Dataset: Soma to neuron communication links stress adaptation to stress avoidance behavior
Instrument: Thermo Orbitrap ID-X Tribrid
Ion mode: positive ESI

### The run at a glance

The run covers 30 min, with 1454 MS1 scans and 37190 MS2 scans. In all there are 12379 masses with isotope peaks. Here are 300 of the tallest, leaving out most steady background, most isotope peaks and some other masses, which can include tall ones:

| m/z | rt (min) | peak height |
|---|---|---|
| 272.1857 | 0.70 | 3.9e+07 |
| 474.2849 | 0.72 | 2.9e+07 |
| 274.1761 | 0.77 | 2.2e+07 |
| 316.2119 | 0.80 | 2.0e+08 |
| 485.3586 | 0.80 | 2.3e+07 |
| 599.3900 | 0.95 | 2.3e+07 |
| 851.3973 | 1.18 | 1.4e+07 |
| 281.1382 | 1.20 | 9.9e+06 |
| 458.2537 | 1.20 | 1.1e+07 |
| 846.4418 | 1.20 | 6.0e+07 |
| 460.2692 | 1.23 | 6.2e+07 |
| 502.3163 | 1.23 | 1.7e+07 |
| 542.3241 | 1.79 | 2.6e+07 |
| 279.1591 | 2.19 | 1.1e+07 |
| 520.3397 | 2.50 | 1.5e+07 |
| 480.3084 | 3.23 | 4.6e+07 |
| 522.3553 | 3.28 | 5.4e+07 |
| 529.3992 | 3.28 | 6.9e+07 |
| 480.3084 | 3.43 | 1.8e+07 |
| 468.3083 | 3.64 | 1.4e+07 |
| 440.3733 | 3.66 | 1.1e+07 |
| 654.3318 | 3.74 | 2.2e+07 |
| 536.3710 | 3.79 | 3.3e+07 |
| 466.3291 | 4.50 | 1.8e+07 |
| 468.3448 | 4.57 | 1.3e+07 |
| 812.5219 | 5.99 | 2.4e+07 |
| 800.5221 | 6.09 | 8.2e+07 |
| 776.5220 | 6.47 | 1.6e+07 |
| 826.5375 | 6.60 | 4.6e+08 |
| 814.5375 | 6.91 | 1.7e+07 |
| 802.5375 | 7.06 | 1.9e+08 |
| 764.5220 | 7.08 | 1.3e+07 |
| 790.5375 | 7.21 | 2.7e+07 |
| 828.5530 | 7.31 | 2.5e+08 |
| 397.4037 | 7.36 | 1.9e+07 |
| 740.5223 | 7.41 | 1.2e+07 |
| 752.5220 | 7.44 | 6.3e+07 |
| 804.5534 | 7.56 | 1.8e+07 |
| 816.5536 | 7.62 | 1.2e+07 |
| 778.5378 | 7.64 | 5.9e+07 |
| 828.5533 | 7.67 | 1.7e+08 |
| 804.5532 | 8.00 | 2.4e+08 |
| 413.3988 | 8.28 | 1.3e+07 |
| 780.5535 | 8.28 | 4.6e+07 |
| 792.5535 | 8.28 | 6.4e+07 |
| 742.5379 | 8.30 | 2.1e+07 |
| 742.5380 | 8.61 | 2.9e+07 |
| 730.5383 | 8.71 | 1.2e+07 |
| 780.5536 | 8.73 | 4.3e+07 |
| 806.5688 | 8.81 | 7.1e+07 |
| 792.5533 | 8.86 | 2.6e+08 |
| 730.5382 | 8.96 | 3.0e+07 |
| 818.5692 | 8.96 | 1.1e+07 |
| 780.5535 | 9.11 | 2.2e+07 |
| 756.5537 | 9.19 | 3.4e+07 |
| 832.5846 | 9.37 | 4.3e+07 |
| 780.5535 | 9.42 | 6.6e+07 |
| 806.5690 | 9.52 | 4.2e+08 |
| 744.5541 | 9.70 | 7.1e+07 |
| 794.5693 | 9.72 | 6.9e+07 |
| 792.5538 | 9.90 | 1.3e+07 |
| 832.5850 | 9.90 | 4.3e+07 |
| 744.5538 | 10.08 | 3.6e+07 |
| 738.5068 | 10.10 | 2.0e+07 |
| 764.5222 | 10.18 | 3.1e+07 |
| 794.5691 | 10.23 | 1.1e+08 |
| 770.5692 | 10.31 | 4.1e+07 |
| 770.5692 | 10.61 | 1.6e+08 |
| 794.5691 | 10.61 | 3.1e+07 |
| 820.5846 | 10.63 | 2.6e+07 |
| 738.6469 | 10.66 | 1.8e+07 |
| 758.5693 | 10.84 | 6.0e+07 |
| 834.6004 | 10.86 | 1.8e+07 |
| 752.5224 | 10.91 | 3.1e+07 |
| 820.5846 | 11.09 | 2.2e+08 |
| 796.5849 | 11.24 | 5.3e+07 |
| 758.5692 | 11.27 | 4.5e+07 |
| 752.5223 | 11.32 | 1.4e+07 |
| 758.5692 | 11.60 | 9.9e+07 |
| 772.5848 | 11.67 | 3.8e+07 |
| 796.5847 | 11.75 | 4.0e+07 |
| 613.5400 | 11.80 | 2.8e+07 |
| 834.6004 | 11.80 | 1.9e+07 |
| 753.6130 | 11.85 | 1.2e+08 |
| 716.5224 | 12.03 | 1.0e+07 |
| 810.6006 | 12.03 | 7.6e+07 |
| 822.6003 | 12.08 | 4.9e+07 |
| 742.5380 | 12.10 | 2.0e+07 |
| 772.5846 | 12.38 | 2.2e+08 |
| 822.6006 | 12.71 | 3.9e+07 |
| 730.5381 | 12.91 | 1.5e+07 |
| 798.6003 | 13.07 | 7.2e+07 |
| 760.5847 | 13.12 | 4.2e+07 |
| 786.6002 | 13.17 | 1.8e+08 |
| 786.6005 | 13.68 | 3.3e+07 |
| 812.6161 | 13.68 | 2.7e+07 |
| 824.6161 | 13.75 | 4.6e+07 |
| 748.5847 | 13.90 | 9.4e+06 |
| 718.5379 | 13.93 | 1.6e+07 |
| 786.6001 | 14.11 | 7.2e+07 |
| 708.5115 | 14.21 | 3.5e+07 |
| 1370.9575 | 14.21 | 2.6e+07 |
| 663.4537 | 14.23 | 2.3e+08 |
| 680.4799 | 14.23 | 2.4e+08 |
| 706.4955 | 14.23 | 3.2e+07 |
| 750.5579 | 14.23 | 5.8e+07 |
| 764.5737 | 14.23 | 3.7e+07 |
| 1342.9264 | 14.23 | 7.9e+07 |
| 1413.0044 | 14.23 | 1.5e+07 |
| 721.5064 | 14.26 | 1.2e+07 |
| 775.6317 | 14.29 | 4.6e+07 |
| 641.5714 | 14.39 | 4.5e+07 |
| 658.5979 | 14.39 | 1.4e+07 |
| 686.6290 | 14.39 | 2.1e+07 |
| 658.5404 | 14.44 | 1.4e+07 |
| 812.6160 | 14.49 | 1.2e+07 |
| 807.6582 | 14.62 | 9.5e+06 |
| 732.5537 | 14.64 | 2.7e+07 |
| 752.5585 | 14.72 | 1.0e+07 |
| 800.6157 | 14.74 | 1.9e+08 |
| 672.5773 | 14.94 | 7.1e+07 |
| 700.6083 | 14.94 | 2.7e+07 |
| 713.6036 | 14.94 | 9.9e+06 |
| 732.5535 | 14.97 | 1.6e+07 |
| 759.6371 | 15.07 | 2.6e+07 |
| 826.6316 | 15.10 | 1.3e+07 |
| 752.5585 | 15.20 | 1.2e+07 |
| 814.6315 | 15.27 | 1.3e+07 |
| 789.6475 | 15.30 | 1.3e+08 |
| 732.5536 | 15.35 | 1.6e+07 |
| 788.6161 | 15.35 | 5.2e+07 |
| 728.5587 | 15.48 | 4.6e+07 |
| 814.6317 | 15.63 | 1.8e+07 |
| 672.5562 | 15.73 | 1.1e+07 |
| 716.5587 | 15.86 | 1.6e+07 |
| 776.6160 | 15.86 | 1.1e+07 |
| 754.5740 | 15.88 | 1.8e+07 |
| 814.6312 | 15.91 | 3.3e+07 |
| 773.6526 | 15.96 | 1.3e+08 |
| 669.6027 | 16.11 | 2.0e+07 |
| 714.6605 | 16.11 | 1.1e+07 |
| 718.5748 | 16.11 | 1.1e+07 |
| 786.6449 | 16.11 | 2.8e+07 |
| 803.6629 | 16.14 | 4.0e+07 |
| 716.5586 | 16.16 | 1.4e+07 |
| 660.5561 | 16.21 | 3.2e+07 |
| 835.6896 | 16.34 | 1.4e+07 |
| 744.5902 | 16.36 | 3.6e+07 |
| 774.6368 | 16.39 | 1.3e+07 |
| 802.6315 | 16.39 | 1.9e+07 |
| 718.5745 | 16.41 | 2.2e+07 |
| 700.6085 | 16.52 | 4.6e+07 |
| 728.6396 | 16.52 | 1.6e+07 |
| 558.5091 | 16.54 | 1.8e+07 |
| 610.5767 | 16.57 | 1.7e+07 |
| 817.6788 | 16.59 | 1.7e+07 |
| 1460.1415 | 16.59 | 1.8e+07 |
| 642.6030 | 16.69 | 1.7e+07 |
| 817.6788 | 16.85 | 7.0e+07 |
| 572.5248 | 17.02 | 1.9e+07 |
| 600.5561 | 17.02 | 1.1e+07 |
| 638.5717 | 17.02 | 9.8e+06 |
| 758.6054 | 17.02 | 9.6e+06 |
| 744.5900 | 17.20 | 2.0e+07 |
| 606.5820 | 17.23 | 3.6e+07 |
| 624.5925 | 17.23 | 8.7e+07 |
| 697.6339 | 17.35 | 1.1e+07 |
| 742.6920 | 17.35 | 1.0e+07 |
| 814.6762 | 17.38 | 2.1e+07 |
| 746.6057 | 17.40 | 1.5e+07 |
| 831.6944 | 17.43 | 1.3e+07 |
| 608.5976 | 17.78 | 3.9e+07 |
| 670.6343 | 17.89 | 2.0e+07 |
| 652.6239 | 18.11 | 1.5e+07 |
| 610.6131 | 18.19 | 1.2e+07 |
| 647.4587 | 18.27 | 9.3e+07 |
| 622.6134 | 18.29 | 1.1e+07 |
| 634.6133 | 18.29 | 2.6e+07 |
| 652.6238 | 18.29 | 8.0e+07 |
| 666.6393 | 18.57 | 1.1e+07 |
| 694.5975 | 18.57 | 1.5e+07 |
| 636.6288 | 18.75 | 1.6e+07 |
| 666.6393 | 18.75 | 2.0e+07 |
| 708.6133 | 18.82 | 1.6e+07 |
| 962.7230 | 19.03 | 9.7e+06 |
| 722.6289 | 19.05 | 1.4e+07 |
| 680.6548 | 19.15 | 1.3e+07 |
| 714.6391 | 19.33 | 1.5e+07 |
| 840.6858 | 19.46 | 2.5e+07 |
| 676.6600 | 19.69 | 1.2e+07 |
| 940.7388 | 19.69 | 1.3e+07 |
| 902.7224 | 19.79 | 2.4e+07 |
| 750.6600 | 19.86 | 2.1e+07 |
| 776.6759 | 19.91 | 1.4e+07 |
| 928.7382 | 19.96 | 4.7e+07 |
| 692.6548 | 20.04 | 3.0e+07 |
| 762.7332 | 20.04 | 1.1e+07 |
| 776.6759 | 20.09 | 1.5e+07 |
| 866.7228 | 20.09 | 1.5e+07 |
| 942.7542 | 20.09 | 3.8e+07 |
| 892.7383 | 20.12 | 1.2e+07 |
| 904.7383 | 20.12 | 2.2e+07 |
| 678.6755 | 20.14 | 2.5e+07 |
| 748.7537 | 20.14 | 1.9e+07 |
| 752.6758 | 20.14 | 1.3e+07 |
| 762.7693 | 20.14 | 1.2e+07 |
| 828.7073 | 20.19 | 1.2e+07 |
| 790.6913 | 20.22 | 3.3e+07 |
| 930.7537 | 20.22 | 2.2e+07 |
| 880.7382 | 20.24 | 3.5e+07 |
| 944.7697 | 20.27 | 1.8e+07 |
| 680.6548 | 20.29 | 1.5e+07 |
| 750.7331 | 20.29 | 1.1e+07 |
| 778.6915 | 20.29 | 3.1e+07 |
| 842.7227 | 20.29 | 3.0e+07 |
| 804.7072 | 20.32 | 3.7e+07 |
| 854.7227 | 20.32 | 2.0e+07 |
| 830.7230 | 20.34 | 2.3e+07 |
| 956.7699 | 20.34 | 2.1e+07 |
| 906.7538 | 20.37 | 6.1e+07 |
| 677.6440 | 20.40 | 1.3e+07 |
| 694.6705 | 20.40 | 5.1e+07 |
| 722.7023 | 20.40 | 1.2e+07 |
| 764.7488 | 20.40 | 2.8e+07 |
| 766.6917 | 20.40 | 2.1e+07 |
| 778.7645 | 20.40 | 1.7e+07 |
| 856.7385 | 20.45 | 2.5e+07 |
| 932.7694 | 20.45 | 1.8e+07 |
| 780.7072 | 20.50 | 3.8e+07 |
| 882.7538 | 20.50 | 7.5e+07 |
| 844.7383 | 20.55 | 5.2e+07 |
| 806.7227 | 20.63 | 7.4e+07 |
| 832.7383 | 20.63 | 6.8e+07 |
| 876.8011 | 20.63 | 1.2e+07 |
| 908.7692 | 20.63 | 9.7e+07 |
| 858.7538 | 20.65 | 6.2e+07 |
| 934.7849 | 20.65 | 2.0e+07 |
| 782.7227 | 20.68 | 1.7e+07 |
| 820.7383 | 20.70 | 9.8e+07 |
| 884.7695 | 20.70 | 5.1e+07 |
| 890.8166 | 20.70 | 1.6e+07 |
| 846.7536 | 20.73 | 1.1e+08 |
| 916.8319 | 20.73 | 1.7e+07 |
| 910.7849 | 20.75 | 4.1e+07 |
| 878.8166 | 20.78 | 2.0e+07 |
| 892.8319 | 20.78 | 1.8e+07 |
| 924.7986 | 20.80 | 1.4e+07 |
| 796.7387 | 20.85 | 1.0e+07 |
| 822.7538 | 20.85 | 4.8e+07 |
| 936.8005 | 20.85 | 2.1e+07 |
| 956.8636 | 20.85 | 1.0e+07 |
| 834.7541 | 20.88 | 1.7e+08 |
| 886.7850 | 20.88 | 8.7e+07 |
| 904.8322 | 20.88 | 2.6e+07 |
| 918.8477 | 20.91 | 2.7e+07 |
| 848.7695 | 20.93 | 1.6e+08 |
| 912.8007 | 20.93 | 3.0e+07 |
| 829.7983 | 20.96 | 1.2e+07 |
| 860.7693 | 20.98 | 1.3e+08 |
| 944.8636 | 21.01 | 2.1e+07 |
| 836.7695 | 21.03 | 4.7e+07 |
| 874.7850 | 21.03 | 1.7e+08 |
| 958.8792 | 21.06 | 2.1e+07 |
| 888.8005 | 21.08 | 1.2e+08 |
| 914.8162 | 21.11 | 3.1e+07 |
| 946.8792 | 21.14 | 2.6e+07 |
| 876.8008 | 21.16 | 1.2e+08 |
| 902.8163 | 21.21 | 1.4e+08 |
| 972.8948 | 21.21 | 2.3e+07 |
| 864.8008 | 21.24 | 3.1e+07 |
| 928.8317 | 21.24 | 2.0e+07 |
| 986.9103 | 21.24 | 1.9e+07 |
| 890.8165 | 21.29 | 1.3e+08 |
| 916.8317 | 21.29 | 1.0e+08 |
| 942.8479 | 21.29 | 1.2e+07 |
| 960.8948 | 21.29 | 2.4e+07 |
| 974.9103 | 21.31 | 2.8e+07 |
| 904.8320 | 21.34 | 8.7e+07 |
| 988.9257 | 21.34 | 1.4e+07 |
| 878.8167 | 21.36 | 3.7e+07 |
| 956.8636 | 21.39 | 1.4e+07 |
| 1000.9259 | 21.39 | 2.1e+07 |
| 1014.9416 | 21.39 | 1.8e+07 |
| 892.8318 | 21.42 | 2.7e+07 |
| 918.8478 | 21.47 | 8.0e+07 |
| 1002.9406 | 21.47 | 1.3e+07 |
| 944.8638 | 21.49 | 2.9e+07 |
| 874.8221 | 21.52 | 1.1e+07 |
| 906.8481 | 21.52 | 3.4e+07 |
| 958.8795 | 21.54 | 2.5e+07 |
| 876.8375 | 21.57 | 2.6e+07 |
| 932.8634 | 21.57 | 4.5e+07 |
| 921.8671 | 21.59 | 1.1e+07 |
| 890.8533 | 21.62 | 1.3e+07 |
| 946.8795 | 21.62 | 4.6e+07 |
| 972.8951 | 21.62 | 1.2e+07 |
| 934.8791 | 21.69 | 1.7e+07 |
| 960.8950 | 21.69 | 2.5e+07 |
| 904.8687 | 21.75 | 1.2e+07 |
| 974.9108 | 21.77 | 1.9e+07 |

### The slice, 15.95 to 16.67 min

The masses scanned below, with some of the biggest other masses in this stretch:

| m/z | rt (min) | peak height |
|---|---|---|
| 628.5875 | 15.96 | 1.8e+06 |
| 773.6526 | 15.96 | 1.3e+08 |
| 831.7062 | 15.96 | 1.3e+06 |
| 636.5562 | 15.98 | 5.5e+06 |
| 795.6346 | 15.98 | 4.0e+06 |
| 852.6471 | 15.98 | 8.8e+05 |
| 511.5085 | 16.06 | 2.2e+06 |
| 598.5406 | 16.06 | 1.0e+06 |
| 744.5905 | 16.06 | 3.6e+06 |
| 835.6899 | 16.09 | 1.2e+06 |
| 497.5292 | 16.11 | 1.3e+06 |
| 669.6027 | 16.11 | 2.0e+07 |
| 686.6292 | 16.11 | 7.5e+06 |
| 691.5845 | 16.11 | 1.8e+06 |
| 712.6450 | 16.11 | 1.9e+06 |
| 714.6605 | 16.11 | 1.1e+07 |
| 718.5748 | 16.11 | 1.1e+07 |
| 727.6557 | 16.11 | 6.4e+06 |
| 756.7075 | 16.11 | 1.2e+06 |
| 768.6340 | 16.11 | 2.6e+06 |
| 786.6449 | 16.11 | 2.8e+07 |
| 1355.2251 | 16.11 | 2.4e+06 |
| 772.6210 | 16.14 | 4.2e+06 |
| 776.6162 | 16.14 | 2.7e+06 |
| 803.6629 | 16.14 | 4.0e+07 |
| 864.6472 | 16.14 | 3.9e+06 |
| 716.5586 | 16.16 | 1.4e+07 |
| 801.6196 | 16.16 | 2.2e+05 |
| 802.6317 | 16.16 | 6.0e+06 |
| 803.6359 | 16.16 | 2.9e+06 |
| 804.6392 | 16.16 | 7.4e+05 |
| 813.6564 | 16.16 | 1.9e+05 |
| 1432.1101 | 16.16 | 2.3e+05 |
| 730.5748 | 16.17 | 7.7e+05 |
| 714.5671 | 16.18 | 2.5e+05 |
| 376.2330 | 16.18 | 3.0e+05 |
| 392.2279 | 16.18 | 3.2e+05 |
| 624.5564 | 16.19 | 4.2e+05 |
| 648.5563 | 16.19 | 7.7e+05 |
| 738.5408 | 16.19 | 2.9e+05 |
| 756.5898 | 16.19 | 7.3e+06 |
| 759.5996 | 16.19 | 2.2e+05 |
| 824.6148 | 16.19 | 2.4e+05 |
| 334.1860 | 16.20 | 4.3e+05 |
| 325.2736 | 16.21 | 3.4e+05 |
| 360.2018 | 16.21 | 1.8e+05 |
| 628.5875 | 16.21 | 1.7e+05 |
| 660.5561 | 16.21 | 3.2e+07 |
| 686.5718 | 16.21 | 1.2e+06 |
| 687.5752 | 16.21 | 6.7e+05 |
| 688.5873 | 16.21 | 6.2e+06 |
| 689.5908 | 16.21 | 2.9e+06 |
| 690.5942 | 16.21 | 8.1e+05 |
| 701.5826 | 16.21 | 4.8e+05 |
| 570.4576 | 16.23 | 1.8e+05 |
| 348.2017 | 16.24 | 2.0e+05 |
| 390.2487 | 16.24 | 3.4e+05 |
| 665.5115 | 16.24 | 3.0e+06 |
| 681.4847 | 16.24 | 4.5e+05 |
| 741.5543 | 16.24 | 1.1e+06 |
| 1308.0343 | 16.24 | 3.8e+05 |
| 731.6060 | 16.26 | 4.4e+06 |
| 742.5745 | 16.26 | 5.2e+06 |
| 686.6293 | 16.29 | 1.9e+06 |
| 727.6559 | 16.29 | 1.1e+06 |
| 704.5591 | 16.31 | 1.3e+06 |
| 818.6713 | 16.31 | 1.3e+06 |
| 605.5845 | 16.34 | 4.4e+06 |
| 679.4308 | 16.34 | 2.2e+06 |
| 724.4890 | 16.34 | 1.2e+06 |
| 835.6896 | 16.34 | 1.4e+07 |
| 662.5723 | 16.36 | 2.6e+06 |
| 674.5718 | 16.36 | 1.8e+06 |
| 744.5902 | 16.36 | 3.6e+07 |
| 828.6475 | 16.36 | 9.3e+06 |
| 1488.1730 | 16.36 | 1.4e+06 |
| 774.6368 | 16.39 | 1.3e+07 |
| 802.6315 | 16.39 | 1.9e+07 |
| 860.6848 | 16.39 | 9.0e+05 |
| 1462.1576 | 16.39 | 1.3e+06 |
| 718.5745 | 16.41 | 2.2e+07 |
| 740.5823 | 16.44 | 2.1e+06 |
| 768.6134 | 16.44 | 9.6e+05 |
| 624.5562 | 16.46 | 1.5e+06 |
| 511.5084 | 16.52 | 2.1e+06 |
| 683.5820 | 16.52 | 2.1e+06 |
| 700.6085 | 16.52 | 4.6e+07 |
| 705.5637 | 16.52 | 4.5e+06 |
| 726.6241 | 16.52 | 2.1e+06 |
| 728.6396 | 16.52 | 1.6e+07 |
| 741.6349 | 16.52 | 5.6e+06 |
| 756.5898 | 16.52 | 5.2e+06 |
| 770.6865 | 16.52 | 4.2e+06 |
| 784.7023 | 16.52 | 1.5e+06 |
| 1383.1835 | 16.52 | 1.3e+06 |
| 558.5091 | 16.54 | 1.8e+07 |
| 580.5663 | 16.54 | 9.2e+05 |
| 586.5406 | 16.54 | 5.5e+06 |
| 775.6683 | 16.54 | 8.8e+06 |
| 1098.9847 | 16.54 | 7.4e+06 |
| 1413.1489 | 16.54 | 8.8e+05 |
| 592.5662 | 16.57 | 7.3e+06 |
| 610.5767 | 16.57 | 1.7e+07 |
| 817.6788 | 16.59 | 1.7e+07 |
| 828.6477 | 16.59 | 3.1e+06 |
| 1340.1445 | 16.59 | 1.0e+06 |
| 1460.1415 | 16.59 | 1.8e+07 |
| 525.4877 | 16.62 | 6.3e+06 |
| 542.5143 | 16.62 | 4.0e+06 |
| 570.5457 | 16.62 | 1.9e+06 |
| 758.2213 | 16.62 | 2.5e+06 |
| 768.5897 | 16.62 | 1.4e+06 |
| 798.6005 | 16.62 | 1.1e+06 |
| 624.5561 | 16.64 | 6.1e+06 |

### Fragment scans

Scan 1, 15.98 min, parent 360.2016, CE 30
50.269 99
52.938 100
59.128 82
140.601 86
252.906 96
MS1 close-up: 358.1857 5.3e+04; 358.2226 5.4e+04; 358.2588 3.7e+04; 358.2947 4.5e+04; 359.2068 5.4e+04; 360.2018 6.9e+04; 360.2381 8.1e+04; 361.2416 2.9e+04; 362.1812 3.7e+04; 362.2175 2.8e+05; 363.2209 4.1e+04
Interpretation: Tentative composition C17H30NO7+. Another ion of the same compound would help confirm this. Much of the strong signal is not assigned to this ion. The spectrum may be mixed.

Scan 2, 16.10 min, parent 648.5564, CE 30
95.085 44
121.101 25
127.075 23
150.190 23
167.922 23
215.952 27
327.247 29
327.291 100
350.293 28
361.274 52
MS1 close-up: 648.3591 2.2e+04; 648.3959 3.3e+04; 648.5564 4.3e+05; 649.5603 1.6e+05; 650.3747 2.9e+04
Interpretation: Composition C40H74NO5+; not identified further.
Peak assignments:
95.085 C7H11+
121.101 C9H13+
127.075 C7H11O2+
327.291 C23H37N+•
361.274 C23H37O3+

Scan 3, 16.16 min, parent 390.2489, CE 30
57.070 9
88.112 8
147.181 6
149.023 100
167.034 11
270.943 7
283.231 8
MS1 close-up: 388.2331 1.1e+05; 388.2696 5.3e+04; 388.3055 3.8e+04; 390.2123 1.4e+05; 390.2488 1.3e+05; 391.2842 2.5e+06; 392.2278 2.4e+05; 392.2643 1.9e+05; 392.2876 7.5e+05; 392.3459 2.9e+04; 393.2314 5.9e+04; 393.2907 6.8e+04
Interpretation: By mass alone: 88.112 C5H14N+, 57.070 C4H9+. No formula scored well. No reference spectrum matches. The spectrum may be mixed.

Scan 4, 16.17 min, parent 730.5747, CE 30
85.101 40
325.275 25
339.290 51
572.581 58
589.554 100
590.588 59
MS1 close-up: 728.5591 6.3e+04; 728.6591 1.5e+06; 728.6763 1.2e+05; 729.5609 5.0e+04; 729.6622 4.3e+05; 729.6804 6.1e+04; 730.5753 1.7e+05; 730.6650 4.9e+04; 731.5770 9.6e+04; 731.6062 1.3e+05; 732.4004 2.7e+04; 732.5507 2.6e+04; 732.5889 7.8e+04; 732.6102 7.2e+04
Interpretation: Likely the lipid PE O-36:2 (C41H80NO7P, [M+H]+).

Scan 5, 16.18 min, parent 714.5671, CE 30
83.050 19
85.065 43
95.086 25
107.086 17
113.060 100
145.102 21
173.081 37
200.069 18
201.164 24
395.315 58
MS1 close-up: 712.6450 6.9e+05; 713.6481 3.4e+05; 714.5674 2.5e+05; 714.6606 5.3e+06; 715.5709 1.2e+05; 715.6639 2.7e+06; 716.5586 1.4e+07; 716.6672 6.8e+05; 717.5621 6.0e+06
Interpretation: By mass alone: 173.081 C8H13O4+, 113.060 C6H9O2+, 107.086 C8H11+, 95.086 C7H11+, 85.065 C5H9O+. No formula scored well. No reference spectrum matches. The spectrum may be mixed.

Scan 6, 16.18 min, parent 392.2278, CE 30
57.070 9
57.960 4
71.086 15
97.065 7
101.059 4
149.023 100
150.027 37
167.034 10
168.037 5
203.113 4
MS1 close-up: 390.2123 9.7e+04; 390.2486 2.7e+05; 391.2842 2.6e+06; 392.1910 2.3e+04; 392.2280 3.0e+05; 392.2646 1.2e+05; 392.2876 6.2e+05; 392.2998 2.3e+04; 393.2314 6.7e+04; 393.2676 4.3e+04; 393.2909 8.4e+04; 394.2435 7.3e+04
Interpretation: Tentative composition C18H34NO8+. This spectrum alone may not be enough to confirm it. The spectrum may be mixed.
Peak assignments:
57.070 C4H9+
71.086 C5H11+
97.065 C6H9O+
101.059 C5H9O2+
149.023 C8H5O3+
167.034 C8H7O4+

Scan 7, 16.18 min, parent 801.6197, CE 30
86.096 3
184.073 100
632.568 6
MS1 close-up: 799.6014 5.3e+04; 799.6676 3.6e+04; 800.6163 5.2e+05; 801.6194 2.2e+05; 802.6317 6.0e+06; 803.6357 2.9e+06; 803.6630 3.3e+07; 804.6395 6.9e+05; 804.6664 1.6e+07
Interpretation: [M+H]+ of C45H86NO8P; a weak lead is CCCCCC=CCC=CCCCCCCCC(=O)OC(COC(=O)CCCCCCCCCCCCCCCCCCC)COP(=O)(O)OCCN(C)C or something close to it. Class: Glycerophospholipids. What was isolated is the M+1 isotope of that ion.

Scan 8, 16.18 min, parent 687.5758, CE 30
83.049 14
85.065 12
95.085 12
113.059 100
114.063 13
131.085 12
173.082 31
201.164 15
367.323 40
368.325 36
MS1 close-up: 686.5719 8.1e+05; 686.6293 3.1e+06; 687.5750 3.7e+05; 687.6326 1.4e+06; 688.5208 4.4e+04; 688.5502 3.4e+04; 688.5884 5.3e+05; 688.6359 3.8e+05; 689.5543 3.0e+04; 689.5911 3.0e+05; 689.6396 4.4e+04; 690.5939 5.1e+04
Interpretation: Tentative composition C43H76NO5+. Class: Glycerolipids. What was isolated is the M+1 isotope of that ion. The spectrum may be mixed.

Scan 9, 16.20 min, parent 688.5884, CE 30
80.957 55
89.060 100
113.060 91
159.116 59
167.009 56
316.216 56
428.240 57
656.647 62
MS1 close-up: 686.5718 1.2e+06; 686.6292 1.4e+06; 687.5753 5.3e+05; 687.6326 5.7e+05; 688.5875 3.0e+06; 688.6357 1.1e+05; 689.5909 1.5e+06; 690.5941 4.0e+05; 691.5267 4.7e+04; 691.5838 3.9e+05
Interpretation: Composition C43H78NO5+; not identified further. A better scan would help confirm this.

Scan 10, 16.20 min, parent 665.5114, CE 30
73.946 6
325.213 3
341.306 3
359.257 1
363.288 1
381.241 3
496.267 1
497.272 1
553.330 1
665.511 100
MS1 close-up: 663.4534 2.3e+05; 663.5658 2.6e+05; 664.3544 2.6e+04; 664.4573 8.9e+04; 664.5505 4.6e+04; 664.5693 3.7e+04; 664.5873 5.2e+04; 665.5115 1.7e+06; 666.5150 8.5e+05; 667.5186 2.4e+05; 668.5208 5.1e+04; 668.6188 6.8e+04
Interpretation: Composition C41H70NaO5+; not identified further.

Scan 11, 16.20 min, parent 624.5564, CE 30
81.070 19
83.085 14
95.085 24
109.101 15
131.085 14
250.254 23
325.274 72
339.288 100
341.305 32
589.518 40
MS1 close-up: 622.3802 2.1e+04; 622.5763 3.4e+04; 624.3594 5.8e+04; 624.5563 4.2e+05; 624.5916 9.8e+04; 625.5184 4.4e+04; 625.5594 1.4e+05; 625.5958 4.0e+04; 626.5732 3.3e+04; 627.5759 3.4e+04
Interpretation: diacylglycerol; DG 17:1_18:1; C38H70O5; [M+NH4]+. Double-bond positions are not determined.
Peak assignments:
81.070 C6H9+
83.085 C6H11+
95.085 C7H11+
109.101 C8H13+
131.085 C10H11+
325.274 C20H37O3+
339.288 C21H39O3+
341.305 C21H41O3+
589.518 C38H69O4+ (loss of H2O + NH3)

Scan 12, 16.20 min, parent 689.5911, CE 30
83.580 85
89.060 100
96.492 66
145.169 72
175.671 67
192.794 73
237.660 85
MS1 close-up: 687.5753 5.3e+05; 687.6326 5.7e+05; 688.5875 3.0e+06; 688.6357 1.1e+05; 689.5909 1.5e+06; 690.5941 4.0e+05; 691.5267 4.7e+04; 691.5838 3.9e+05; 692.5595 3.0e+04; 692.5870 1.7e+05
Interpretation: Composition C43H78NO5+; not identified further. What was isolated is the M+1 isotope of that ion.

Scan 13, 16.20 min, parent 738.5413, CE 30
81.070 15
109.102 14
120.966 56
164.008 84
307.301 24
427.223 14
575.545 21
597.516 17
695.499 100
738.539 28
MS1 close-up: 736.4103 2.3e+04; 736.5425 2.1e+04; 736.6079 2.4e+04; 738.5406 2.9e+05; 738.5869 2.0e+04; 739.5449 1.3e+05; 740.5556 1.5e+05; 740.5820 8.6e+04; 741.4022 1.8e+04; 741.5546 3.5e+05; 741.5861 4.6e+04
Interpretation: Ion C40H78NNaO7P+, likely [M+Na]+ of C40H78NO7P; structure open. Class: Glycerophospholipids.
Peak assignments:
81.070 C6H9+
109.102 C8H13+
164.008 C2H8NNaO4P+
695.499 C38H73NaO7P+ (loss of C2H5N)
738.539 precursor

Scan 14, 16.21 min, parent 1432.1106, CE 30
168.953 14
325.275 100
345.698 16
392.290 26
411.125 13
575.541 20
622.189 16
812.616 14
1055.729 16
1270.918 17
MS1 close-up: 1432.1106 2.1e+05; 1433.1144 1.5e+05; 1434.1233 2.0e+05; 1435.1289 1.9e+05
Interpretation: Composition C80H157N2O14P2+; not identified further. Another ion of the same compound would help confirm this.

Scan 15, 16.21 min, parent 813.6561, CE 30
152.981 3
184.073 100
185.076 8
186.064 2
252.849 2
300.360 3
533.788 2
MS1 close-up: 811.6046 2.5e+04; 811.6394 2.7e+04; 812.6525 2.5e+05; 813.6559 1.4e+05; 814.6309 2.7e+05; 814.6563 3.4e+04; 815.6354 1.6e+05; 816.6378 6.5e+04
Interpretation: Tentative composition C47H91NO7P+.

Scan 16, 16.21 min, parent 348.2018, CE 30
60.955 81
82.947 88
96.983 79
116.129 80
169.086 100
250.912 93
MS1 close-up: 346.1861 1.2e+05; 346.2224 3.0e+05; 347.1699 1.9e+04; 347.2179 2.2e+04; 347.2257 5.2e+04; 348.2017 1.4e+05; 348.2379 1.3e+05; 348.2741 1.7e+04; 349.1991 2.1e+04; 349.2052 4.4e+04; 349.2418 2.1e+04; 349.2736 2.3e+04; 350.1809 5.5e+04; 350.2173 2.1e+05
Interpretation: Tentative composition C16H30NO7+. Another ion of the same compound would help confirm this. Much of the strong signal is not assigned to this ion. The spectrum may be mixed.

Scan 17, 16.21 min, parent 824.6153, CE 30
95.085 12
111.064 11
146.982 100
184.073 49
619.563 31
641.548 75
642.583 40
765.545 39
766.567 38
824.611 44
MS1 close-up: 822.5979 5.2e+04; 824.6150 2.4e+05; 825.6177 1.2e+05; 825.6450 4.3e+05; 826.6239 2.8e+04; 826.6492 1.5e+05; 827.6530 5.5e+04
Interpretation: Likely the lipid PC 37:1 (C45H88NO8P, [M+Na]+).
Peak assignments:
95.085 C7H11+
146.982 C2H5NaO4P+
824.611 precursor

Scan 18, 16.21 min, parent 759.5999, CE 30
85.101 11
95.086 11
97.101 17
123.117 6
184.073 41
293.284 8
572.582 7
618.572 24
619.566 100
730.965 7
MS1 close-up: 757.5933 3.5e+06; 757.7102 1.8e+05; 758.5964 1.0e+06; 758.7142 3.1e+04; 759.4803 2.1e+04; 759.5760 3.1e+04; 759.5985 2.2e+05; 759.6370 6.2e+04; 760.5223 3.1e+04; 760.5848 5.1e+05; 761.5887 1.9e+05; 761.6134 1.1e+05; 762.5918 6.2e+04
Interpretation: Tentative composition C42H84N2O7P+. Another ion of the same compound would help confirm this.
Peak assignments:
85.101 C6H13+
95.086 C7H11+
97.101 C7H13+
123.117 C9H15+
184.073 C5H15NO4P+
293.284 C20H37O+
619.566 C40H75O4+ (loss of C2H9N2O3P)

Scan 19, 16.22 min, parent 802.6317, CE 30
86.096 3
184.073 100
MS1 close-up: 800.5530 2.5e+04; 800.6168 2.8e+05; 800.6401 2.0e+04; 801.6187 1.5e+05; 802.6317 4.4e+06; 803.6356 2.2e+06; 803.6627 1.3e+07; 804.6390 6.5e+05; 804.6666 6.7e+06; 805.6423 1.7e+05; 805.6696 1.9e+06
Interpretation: Appears at about the same time as scan 17, and the two masses fit one molecule, C45H88NO8P, as [M+Na]+ there and [M+H]+ here. Lipid PC 37:1 (C45H88NO8P, [M+H]+); chains and positions are not fixed.
Peak assignments:
184.073 C5H15NO4P+

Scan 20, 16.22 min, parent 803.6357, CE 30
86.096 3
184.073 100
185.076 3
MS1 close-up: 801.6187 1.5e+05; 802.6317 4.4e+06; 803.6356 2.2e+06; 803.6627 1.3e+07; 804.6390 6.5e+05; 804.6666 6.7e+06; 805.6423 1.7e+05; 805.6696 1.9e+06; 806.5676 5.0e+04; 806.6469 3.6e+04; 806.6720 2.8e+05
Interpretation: Likely the lipid PC 37:1 (C45H88NO8P, [M+H]+). What was isolated is the M+1 isotope of that ion. The spectrum may be mixed.

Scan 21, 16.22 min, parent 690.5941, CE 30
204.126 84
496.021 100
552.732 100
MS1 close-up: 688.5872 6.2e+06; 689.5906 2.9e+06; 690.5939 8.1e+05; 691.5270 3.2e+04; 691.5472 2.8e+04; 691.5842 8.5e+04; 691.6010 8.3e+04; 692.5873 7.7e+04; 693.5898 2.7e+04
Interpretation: Tentative composition C43H78NO5+. What was isolated is the M+2 isotope of that ion.

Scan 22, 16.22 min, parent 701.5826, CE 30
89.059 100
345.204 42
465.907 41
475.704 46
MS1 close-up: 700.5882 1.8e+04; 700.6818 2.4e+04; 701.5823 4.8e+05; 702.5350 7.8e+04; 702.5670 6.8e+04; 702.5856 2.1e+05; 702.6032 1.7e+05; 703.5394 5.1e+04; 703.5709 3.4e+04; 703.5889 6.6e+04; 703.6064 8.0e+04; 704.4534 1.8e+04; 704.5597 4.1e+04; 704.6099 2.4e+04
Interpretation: Tentative composition C43H77N2O5+. Another ion of the same compound would help confirm this.

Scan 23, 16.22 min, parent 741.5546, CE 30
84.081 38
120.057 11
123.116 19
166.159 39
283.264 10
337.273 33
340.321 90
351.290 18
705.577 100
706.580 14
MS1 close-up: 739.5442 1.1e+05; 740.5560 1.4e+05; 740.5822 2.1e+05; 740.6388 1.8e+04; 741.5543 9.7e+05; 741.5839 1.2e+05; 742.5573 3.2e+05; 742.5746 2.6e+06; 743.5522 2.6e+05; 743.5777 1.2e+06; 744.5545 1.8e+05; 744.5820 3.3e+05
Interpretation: Losses from the precursor: HCl to 705.577. By mass alone: 166.159 C11H20N+, 123.116 C9H15+, 84.081 C5H10N+. Commonly read as 84.081 (lysine or pipecolate immonium), though other structures fit. No formula scored well. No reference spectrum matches.

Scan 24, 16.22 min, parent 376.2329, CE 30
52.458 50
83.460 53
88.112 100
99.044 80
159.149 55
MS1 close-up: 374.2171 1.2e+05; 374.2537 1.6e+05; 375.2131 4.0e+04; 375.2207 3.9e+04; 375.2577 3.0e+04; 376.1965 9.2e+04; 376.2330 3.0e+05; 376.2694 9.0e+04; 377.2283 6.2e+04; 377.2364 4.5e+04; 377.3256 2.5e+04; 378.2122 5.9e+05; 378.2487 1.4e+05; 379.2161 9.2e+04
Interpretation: Tentative composition C18H34NO7+. A better scan would help confirm this.
Peak assignments:
88.112 C5H14N+
99.044 C5H7O2+

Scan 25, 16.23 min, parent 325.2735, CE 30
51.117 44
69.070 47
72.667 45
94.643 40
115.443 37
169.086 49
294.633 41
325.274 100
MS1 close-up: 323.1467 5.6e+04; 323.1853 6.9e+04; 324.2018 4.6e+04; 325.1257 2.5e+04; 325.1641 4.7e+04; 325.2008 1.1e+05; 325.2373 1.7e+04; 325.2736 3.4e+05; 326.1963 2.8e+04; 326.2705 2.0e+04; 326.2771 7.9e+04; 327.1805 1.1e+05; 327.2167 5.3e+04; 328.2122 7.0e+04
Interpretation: Composition C20H37O3+; not identified further. Possibly formed in the source. Much of the strong signal is not assigned to this ion.

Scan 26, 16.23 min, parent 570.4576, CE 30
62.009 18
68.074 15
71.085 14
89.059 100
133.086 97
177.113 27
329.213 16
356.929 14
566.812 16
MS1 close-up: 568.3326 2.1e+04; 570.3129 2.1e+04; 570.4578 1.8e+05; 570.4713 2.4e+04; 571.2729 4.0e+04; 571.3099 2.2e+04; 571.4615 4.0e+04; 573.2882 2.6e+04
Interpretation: Ion C29H64NO9+, likely [M+NH4]+ of C29H60O9; structure open. Class: Organooxygen compounds. A better scan would help confirm this.
Peak assignments:
71.085 C5H11+
89.059 C4H9O2+
133.086 C6H13O3+
Candidates for C29H60O9 [M+NH4]+, with the chance of each:
CCCCCCCCCCCCCOCCOCCOCCOCCOCCOCCOCCOCCO: 0.19
CCCCCCCCCCCC(C)OCCOCCOCCOCCOCCOCCOCCOCCO: 0.08
CCCCCCCCCCOCCOCCOCCOCCOCCOCCOCCOCCOC(C)C: 0.04
CC(C)CCCCCCCCCCOCCOCCOCCOCCOCCOCCOCCOCCO: 0.03
none of these: 0.66

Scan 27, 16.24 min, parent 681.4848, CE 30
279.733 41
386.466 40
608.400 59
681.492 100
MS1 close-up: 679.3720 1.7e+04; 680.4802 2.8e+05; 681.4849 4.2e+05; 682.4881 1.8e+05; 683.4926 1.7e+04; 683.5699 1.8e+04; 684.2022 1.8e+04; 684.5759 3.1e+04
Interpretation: Elutes with scan 10, and the two masses fit one molecule, C41H70O5, as [M+Na]+ there and [M+K]+ here. Without that clue: Tentative composition C42H67NO4P+. What was isolated is the M+1 isotope of that ion.

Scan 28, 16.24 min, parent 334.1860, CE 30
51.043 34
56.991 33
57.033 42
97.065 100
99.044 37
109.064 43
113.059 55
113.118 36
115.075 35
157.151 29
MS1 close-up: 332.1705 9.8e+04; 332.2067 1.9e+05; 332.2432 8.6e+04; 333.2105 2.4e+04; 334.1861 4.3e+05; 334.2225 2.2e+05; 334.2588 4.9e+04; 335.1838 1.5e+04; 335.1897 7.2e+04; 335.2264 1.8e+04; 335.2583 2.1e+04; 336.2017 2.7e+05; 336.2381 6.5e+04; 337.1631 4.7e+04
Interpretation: Tentative composition C15H28NO7+. A better scan would help confirm this.
Peak assignments:
57.033 C3H5O+
97.065 C6H9O+
99.044 C5H7O2+
109.064 C7H9O+
113.059 C6H9O2+
115.075 C6H11O2+

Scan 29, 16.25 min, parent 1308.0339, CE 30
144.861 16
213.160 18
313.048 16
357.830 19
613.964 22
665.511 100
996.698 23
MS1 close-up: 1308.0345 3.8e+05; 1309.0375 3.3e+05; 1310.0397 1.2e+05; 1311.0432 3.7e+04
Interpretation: Elutes with scan 10, and the two masses fit one molecule, C41H70O5, as [M+Na]+ there and [2M+Na]+ here. So this ion is probably C82H140NaO10+.

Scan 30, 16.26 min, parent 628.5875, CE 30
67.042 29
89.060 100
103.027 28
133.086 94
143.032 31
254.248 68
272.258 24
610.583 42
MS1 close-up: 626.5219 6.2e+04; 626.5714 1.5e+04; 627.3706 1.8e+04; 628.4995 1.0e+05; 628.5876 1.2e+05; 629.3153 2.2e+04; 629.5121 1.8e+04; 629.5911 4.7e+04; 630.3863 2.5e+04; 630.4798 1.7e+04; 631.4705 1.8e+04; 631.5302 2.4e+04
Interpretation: Likely the lipid Cer 38:0;O4 (C38H77NO5, [M+H]+). The spectrum may be mixed.
Peak assignments:
272.258 C16H34NO2+

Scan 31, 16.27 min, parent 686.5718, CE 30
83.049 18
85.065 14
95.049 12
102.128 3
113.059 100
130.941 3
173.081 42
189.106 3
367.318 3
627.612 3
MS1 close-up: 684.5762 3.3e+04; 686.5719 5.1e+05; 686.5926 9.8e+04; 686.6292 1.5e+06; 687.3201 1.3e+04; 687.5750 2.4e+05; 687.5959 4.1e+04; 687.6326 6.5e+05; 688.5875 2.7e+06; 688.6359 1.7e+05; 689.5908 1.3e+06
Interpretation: Tentative composition C43H76NO5+. The spectrum may be mixed.
Peak assignments:
83.049 C5H7O+
85.065 C5H9O+
95.049 C6H7O+
113.059 C6H9O2+
173.081 C8H13O4+

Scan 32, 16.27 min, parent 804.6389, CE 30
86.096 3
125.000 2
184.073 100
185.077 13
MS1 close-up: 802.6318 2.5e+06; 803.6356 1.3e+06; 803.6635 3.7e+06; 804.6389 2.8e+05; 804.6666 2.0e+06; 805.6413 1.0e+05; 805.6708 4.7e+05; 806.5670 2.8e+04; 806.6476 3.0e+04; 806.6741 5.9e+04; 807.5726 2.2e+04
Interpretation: Likely the lipid PC 37:1 (C45H88NO8P, [M+H]+). What was isolated is the M+2 isotope of that ion. The spectrum may be mixed.

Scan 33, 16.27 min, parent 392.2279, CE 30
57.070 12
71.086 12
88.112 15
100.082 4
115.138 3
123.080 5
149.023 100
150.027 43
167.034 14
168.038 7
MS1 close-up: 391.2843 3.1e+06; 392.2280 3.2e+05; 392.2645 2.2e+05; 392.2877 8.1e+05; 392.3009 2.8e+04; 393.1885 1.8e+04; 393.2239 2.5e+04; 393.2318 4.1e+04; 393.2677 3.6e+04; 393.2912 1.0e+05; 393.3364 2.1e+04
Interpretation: Tentative composition C18H34NO8+. This spectrum alone may not be enough to confirm it. The spectrum may be mixed.
Peak assignments:
57.070 C4H9+
71.086 C5H11+
123.080 C8H11O+
149.023 C8H5O3+
167.034 C8H7O4+

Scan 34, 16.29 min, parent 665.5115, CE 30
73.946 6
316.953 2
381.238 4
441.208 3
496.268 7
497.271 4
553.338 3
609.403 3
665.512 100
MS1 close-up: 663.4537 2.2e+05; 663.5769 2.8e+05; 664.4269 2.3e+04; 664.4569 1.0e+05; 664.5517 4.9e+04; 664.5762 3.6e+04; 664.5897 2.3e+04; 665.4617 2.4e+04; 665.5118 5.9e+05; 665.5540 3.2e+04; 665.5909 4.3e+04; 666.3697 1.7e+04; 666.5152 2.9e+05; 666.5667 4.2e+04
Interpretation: Composition C41H70NaO5+; not identified further. Another ion of the same compound would help confirm this.

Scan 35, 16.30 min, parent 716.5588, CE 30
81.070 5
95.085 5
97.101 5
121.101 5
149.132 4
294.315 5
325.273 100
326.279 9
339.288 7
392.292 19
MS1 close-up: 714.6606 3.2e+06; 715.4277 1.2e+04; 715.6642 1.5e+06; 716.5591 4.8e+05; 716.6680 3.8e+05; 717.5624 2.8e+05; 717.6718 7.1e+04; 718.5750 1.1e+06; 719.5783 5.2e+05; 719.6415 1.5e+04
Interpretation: Composition C40H79NO7P+; not identified further. Class: Glycerophospholipids.
Peak assignments:
81.070 C6H9+
95.085 C7H11+
97.101 C7H13+
121.101 C9H13+
149.132 C11H17+
294.315 C20H40N+
325.273 C20H37O3+
339.288 C21H39O3+
392.292 C20H43NO4P+

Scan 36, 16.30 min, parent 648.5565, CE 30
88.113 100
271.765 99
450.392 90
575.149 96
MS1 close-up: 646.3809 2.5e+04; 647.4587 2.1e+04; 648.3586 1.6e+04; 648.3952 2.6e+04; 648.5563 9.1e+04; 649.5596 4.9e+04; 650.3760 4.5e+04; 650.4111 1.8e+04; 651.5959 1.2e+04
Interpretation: Tentative composition C40H74NO5+. A better scan would help confirm this. Much of the strong signal is not assigned to this ion.

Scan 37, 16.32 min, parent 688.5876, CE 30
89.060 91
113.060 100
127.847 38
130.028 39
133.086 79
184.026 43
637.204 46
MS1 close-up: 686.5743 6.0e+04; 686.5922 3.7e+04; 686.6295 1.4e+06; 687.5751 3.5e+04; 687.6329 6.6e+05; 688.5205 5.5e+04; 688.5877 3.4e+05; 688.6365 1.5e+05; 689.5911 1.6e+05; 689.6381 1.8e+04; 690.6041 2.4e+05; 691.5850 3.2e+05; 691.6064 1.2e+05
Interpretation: Composition C43H78NO5+; not identified further. A better scan would help confirm this.
Peak assignments:
113.060 C6H9O2+

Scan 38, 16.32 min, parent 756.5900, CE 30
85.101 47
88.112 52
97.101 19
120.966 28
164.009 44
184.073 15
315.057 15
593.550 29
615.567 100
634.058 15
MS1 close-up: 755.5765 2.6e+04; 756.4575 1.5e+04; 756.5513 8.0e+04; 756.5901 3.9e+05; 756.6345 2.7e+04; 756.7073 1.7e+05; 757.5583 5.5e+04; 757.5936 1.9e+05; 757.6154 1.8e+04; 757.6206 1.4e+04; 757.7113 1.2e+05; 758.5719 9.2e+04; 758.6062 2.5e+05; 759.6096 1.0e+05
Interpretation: Tentative composition C43H83NO7P+. A better scan would help confirm this.

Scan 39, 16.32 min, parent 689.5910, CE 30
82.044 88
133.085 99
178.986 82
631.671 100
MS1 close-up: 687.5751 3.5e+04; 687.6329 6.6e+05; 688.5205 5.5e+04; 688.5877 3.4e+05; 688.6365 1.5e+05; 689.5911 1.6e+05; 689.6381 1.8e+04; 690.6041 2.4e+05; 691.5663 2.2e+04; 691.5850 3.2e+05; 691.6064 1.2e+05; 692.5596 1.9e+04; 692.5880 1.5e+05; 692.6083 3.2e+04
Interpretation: Tentative composition C43H78NO5+. What was isolated is the M+1 isotope of that ion.

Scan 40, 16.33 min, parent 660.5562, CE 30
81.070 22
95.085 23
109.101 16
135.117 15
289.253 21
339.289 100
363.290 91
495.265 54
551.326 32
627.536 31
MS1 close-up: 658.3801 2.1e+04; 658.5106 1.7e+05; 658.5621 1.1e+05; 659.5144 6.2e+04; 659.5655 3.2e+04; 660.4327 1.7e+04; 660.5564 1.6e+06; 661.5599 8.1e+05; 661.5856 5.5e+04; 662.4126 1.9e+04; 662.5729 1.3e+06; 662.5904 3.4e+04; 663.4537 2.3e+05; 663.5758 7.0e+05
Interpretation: Elutes with scan 10, and together they fit one molecule, C41H70O5, as [M+Na]+ there and [M+NH4]+ here. The ion is then C41H74NO5+.
Peak assignments:
81.070 C6H9+
95.085 C7H11+
109.101 C8H13+
135.117 C10H15+
289.253 C20H33O+
339.289 C21H39O3+
363.290 C23H39O3+

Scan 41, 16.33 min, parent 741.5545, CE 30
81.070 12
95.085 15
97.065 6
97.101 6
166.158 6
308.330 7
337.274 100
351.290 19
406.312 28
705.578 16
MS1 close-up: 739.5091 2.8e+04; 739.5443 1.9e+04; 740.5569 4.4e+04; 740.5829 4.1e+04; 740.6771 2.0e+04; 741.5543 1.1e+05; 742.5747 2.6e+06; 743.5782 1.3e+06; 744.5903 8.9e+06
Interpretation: Losses from the precursor: HCl to 705.578. By mass alone: 97.101 C7H13+, 97.065 C6H9O+, 95.085 C7H11+, 81.070 C6H9+. No formula scored well. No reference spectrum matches.

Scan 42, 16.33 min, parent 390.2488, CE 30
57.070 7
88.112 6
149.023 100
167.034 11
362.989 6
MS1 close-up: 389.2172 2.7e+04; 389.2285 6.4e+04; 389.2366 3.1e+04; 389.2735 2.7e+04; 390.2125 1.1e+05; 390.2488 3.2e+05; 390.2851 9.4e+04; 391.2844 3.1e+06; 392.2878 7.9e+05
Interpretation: By mass alone: 88.112 C5H14N+, 57.070 C4H9+. No formula scored well. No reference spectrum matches.

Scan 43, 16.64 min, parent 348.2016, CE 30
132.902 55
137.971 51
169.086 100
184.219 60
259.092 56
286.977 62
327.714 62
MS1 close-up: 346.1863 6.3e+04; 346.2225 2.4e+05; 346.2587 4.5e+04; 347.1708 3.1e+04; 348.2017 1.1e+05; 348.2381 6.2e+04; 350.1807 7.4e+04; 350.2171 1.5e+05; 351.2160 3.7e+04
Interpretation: Tentative composition C16H30NO7+. Another ion of the same compound would help confirm this. Much of the strong signal is not assigned to this ion.

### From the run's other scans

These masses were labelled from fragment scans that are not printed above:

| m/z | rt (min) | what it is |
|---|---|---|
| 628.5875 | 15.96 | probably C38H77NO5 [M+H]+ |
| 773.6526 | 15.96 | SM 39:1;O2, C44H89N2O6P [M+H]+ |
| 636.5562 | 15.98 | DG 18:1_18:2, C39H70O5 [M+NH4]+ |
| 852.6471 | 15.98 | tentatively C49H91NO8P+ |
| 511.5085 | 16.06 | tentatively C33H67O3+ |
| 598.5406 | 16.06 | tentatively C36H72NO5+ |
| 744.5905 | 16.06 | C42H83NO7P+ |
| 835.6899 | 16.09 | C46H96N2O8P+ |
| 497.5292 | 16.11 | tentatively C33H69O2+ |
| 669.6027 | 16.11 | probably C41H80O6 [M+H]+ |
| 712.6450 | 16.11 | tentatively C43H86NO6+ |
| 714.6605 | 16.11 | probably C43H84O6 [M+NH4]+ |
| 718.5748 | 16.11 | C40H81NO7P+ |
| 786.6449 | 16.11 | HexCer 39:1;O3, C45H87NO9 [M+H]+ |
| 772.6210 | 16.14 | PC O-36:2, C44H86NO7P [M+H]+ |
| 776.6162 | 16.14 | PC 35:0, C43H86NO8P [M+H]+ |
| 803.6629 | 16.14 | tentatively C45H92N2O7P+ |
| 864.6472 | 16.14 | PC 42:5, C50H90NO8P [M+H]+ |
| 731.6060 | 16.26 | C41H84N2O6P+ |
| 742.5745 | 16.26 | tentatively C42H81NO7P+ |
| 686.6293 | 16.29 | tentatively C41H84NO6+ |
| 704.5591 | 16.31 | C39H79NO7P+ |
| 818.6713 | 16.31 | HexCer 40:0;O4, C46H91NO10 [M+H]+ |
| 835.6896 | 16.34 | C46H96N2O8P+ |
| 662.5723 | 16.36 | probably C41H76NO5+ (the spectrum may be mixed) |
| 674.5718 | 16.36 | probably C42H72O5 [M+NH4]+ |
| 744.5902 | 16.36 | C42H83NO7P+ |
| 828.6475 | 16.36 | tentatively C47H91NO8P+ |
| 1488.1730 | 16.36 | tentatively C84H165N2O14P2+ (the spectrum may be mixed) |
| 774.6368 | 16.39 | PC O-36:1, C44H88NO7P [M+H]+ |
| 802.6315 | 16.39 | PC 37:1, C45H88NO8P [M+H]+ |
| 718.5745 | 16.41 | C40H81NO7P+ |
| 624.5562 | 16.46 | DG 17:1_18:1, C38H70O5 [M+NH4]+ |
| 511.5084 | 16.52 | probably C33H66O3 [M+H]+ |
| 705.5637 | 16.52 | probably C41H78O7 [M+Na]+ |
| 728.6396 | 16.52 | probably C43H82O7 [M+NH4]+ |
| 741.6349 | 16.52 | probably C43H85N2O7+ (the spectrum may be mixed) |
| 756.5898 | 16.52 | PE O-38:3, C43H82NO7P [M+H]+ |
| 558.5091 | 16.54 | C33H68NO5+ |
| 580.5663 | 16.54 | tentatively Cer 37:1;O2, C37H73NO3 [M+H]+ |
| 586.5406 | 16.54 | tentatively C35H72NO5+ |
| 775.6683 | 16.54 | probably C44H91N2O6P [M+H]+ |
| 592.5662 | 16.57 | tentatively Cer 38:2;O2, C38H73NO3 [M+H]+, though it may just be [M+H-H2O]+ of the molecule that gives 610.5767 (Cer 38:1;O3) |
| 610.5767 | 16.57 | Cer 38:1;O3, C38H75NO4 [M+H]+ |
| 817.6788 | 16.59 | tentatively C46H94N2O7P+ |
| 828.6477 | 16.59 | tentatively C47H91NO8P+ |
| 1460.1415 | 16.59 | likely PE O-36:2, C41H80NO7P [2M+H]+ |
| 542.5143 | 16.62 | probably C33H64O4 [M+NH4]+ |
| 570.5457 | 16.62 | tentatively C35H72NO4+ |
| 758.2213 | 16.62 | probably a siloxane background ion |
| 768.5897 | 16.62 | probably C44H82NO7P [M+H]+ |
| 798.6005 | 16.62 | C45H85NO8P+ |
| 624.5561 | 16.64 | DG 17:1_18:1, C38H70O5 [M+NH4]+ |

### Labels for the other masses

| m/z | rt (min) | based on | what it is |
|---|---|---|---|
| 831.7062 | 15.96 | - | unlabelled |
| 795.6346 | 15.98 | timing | probably [M+Na]+ of the molecule that gives 773.6526 (SM 39:1;O2) |
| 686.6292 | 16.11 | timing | probably [M+NH4]+ of the molecule that gives 669.6027 (C41H80O6) |
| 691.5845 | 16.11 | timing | probably [M+Na]+ of the molecule that gives 669.6027 (C41H80O6) |
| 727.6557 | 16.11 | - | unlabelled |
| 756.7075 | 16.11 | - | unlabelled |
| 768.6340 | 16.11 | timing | probably [M+H-H2O]+ of the molecule that gives 786.6449 (HexCer 39:1;O3) |
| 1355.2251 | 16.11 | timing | probably [2M+NH4]+ of the molecule that gives 669.6027 (C41H80O6) |
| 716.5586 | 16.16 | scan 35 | C40H79NO7P+ |
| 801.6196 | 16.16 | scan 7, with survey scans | probably an isotope peak of 800.6161 |
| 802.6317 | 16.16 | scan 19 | PC 37:1, C45H88NO8P [M+H]+ |
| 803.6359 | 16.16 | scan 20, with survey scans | probably an isotope peak of 802.6317 |
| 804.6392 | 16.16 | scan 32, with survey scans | probably an isotope peak of 802.6317 |
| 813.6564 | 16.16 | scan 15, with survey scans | probably an isotope peak of 812.6527 |
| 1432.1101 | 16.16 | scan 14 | probably C80H157N2O14P2+ |
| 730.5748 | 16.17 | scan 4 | likely PE O-36:2, C41H80NO7P [M+H]+ |
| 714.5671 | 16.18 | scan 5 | unlabelled |
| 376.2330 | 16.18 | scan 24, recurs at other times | tentatively C18H34NO7+ (perhaps background, or a peak's tail) |
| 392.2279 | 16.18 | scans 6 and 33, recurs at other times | tentatively C18H34NO8+ (the spectrum may be mixed) (perhaps background, or a peak's tail) |
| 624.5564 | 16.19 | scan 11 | DG 17:1_18:1, C38H70O5 [M+NH4]+ |
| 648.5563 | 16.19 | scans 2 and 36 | C40H74NO5+ |
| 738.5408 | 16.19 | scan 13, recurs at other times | probably C40H78NO7P [M+Na]+ (perhaps background, or a peak's tail) |
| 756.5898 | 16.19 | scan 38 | tentatively C43H83NO7P+ |
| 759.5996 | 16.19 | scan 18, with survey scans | probably an isotope peak of 756.5898, and not the ion that its scan alone suggests |
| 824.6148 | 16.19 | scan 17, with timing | probably [M+Na]+ of the molecule that gives 802.6317 (PC 37:1) |
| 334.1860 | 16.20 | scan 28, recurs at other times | tentatively C15H28NO7+ (perhaps background, or a peak's tail) |
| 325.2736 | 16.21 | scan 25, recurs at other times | probably C20H37O3+ (the spectrum may be mixed) (perhaps background, or a peak's tail) |
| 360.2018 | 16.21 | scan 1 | tentatively C17H30NO7+ (the spectrum may be mixed) |
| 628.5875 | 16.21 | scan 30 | likely Cer 38:0;O4, C38H77NO5 [M+H]+ (the spectrum may be mixed) |
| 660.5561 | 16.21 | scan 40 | probably C41H70O5 [M+NH4]+ |
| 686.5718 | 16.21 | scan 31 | tentatively C43H76NO5+ (the spectrum may be mixed) |
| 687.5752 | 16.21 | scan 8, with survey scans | probably an isotope peak of 686.5718 |
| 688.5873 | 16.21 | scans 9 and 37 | probably C43H78NO5+ |
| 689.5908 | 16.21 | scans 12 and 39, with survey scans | probably an isotope peak of 688.5873 |
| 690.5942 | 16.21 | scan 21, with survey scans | probably an isotope peak of 688.5873 |
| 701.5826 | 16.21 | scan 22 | tentatively C43H77N2O5+ |
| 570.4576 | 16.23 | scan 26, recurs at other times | probably C29H60O9 [M+NH4]+ (perhaps background, or a peak's tail) |
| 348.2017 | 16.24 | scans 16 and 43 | tentatively C16H30NO7+ (the spectrum may be mixed) |
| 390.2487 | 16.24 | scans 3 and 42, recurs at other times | unlabelled (perhaps background, or a peak's tail) |
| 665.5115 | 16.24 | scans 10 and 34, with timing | probably [M+Na]+ of the molecule that gives 660.5561 (C41H70O5) |
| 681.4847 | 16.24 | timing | probably [M+K]+ of the molecule that gives 660.5561 (C41H70O5) |
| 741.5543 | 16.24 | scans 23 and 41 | unlabelled |
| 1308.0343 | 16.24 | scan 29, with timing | probably [2M+Na]+ of the molecule that gives 660.5561 (C41H70O5) |
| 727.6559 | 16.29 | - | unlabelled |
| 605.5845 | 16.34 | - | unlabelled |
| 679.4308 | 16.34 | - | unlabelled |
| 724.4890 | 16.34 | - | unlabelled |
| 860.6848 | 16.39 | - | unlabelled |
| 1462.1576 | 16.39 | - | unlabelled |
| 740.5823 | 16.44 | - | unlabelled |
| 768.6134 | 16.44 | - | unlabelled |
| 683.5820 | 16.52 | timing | probably [M+H]+ of the molecule that gives 705.5637 (C41H78O7) |
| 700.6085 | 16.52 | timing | probably [M+NH4]+ of the molecule that gives 705.5637 (C41H78O7) |
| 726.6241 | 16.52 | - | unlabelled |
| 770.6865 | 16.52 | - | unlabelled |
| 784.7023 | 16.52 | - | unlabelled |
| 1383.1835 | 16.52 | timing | probably [2M+NH4]+ of the molecule that gives 705.5637 (C41H78O7) |
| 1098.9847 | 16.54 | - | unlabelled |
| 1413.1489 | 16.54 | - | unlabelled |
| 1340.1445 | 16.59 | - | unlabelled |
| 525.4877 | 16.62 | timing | probably [M+H]+ of the molecule that gives 542.5143 (C33H64O4) |

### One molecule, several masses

- At 15.96 min, 2 masses probably come from one molecule, SM 39:1;O2 (C44H89N2O6P): 773.6526 [M+H]+ and 795.6346 [M+Na]+.
- At 16.11 min, 2 masses probably come from one molecule, HexCer 39:1;O3 (C45H87NO9): 786.6449 [M+H]+ and 768.6340 [M+H-H2O]+.
- At 16.11 min, 4 masses probably come from one molecule, C41H80O6: 669.6027 [M+H]+, 691.5845 [M+Na]+, 686.6292 [M+NH4]+ and 1355.2251 [2M+NH4]+.
- At 16.16 min, 2 masses probably come from one molecule, PC 37:1 (C45H88NO8P): 802.6317 [M+H]+ and 824.6148 [M+Na]+.
- At 16.21 min, 4 masses probably come from one molecule, C41H70O5: 660.5561 [M+NH4]+, 665.5115 [M+Na]+, 681.4847 [M+K]+ and 1308.0343 [2M+Na]+.
- At 16.52 min, 4 masses probably come from one molecule, C41H78O7: 705.5637 [M+Na]+, 683.5820 [M+H]+, 700.6085 [M+NH4]+ and 1383.1835 [2M+NH4]+.
- At 16.62 min, 2 masses probably come from one molecule, C33H64O4: 542.5143 [M+NH4]+ and 525.4877 [M+H]+.